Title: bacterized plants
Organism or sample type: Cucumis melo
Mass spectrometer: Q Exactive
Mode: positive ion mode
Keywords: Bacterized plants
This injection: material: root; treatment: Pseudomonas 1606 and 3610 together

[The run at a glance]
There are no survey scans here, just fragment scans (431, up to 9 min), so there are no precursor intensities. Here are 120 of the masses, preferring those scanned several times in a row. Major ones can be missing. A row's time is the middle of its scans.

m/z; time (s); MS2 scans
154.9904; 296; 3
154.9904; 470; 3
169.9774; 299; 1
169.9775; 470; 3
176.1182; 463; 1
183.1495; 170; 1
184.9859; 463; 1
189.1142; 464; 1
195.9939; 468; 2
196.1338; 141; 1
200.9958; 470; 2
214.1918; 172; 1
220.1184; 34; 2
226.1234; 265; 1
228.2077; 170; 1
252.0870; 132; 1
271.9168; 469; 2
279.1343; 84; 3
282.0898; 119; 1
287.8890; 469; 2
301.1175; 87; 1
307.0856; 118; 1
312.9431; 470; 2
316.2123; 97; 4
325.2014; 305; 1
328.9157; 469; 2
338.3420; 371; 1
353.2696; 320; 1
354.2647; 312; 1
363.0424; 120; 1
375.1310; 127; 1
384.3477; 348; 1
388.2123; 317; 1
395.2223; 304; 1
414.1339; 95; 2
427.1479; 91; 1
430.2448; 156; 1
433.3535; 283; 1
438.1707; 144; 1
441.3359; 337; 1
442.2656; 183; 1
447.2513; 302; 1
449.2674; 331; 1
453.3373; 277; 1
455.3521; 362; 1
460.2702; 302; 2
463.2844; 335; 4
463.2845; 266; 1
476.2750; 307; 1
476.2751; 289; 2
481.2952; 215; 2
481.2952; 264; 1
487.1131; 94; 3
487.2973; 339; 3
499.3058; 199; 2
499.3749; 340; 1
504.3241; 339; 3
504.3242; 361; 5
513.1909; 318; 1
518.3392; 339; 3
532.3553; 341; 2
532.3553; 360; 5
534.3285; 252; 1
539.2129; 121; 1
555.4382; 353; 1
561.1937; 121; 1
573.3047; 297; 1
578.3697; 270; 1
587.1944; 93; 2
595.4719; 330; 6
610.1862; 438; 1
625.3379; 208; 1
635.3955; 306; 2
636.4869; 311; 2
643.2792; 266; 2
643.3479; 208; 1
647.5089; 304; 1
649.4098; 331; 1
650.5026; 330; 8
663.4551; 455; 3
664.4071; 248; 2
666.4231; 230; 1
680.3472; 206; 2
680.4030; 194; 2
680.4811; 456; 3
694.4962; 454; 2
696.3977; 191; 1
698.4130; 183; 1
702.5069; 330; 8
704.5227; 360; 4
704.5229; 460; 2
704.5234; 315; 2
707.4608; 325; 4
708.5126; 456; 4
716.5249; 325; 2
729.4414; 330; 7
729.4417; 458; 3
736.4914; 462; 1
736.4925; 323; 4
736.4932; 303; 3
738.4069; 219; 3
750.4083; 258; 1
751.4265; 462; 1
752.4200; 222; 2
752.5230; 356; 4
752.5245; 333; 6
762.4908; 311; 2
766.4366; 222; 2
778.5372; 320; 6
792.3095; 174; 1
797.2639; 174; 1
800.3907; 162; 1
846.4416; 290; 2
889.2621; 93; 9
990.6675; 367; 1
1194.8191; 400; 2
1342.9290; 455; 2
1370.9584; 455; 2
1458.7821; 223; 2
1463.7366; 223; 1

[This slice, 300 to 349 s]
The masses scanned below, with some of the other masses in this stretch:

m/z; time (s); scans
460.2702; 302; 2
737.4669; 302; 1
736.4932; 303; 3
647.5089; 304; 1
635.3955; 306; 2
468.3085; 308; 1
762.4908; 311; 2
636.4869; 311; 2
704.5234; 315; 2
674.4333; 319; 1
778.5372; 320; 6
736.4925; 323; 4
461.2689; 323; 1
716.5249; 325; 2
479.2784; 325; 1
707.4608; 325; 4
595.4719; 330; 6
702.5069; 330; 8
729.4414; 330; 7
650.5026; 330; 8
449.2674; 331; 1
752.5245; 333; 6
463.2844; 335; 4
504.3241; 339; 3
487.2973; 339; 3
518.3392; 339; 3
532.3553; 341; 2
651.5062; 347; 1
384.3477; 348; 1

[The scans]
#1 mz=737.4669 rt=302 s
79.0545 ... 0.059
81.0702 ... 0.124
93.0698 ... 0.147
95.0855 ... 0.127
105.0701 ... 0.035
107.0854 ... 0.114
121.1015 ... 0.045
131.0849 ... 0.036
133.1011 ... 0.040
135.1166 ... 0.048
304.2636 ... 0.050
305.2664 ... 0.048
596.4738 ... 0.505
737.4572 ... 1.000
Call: Low-mass fragments fit 135.1166 C10H15+, 133.1011 C10H13+, 121.1015 C9H13+, 107.0854 C8H11+, 105.0701 C8H9+, 95.0855 C7H11+, 93.0698 C7H9+, 81.0702 C6H9+, 79.0545 C6H7+. No formula scored well. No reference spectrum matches.

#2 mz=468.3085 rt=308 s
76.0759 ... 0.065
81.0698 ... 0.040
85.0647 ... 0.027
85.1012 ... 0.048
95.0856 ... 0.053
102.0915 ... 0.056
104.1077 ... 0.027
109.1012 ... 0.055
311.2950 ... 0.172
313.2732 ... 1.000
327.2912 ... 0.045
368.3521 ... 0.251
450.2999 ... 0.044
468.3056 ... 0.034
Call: Ion formula probably C22H47NO7P+. (p = 0.70). Class: Glycerophospholipids.
Peaks: 76.0759: C3H10NO+ | 85.1012: C6H13+ | 95.0856: C7H11+ | 102.0915: C5H12NO+ | 109.1012: C8H13+ | 311.2950: C20H39O2+ | 313.2732: C19H37O3+ | 450.2999: C22H45NO6P+ (loss of H2O) | 468.3056: C22H47NO7P+ precursor

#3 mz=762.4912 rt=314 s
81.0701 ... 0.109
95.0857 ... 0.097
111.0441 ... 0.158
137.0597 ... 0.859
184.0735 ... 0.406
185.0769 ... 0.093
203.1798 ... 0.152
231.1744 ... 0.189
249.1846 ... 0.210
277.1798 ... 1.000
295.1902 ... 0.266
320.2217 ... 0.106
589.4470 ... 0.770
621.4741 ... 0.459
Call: Low-mass fragments fit 111.0441 C6H7O2+, 95.0857 C7H11+, 81.0701 C6H9+. No formula scored well. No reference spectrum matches.

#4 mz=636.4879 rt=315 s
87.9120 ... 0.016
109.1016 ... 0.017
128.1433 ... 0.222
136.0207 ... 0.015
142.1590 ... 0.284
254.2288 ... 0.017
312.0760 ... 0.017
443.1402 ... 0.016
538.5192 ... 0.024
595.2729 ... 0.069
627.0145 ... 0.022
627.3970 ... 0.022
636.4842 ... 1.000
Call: Low-mass fragments fit 142.1590 C9H20N+, 128.1433 C8H18N+, 109.1016 C8H13+. Candidate ion formulas, none certain: C34H70NO7S+, score 0.20. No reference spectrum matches.

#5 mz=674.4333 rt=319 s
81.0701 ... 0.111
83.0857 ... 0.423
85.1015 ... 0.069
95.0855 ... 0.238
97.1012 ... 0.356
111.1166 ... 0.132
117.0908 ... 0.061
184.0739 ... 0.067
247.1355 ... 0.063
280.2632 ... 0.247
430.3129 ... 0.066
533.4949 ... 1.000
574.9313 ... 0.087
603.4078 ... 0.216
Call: Low-mass fragments fit 111.1166 C8H15+, 97.1012 C7H13+, 95.0855 C7H11+, 85.1015 C6H13+, 83.0857 C6H11+, 81.0701 C6H9+. No formula scored well. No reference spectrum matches.

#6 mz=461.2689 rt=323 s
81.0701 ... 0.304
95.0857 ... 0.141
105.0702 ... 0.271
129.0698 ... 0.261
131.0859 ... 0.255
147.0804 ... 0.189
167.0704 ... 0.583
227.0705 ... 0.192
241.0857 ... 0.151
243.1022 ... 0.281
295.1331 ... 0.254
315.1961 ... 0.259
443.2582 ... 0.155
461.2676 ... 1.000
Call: Ion formula probably C30H37O4+. (p = 0.54).
Peaks: 81.0701: C6H9+ | 95.0857: C7H11+ | 105.0702: C8H9+ | 129.0698: C10H9+ | 131.0859: C10H11+ | 147.0804: C10H11O+ | 167.0704: C9H11O3+ | 227.0705: C14H11O3+ | 241.0857: C15H13O3+ | 243.1022: C15H15O3+ | 295.1331: C19H19O3+ | 315.1961: C20H27O3+ | 443.2582: C30H35O3+ (loss of H2O) | 461.2676: C30H37O4+ precursor

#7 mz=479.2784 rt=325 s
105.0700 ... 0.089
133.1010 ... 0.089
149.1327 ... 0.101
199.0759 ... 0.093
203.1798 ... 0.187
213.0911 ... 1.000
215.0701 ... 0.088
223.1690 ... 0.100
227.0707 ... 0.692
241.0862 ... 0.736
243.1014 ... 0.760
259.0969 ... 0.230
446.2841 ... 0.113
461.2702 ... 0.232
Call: Candidate ion formulas, none certain: C23H44O8P+, score 0.54; C30H39O5+, score 0.39. Top candidate: [M+H]+ of C23H43O8P. If C23H44O8P+: fragments: 259.0969 C15H15O4+, 243.1014 C15H15O3+, 241.0862 C15H13O3+, 227.0707 C14H11O3+, 223.1690 C14H23O2+, 215.0701 C13H11O3+, 213.0911 C14H13O2+, 203.1798 C15H23+, 199.0759 C13H11O2+, 149.1327 C11H17+, 133.1010 C10H13+, 105.0700 C8H9+. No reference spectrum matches.

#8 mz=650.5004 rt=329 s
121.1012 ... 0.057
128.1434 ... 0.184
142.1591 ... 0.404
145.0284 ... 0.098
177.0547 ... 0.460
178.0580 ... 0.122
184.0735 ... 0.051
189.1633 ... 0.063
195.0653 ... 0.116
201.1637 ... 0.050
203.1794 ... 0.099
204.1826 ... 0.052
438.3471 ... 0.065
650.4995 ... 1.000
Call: Low-mass fragments fit 142.1591 C9H20N+, 128.1434 C8H18N+, 121.1012 C9H13+. No formula scored well. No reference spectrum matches.

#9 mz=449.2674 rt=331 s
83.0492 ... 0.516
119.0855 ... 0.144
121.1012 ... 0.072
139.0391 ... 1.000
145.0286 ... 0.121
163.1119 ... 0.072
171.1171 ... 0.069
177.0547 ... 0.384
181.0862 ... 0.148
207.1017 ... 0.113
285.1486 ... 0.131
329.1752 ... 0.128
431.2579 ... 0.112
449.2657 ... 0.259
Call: Precursor loses H2O to 431.2579. Candidate ion formulas, none certain: C29H37O4+, score 0.67; C27H38NaO4+, score 0.09. Top candidate: [M+H]+ of C29H36O4. If C29H37O4+: peaks explained: 431.2579 C29H35O3+, 329.1752 C20H25O4+, 285.1486 C18H21O3+, 207.1017 C12H15O3+, 181.0862 C10H13O3+, 177.0547 C10H9O3+, 171.1171 C13H15+, 163.1119 C11H15O+, 145.0286 C9H5O2+, 139.0391 C7H7O3+, 121.1012 C9H13+, 119.0855 C9H11+, 83.0492 C5H7O+. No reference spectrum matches.

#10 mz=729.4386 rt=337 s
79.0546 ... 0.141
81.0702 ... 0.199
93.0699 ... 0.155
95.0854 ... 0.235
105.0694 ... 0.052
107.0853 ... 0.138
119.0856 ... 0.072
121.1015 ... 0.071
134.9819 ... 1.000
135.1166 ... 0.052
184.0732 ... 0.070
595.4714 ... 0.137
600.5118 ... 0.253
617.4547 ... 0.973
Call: Low-mass fragments fit 135.1166 C10H15+, 121.1015 C9H13+, 119.0856 C9H11+, 107.0853 C8H11+, 105.0694 C8H9+, 95.0854 C7H11+, 93.0699 C7H9+, 81.0702 C6H9+, 79.0546 C6H7+. No formula scored well. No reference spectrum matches.

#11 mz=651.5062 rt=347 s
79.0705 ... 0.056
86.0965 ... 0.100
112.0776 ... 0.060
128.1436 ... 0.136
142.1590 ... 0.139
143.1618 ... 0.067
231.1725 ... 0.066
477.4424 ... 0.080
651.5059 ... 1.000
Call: Likely formula C36H66N4O6 ([M+H]+, ion C36H67N4O6+). (p = 0.79). Class: Peptidomimetics. A better scan would help confirm this.
Peaks: 86.0965: C5H12N+ | 128.1436: C8H18N+ | 142.1590: C9H20N+ | 231.1725: C14H21N3+• | 477.4424: C30H57N2O2+ | 651.5059: C36H67N4O6+ precursor

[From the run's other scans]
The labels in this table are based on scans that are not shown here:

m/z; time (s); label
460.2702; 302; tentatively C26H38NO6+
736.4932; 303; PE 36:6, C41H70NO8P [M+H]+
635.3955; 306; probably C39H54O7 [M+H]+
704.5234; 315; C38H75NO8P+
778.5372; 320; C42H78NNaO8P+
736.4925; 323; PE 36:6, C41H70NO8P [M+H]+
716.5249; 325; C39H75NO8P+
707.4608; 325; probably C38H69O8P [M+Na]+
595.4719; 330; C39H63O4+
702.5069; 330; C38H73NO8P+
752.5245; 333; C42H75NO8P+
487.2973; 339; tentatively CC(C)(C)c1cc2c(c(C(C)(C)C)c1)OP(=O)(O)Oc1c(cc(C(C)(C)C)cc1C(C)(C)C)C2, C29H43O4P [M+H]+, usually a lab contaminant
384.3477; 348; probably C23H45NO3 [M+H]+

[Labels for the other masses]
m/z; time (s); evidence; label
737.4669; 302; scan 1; unlabelled
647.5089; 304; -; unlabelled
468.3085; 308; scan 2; tentatively C22H47NO7P+
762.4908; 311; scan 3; unlabelled
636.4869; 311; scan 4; unlabelled
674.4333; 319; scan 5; unlabelled
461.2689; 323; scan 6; tentatively C30H37O4+
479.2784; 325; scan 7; unlabelled
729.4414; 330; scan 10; unlabelled
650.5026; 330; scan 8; unlabelled
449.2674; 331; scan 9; unlabelled
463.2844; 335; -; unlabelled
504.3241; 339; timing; probably [M+NH4]+ of the molecule that gives 487.2973 (C29H43O4P), usually a lab contaminant
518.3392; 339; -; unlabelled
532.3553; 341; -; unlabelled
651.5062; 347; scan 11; probably C36H66N4O6 [M+H]+

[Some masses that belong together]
- At 339 s, 2 masses probably come from one molecule, tentatively CC(C)(C)c1cc2c(c(C(C)(C)C)c1)OP(=O)(O)Oc1c(cc(C(C)(C)C)cc1C(C)(C)C)C2 (C29H43O4P), usually a lab contaminant: 487.2973 [M+H]+ and 504.3241 [M+NH4]+.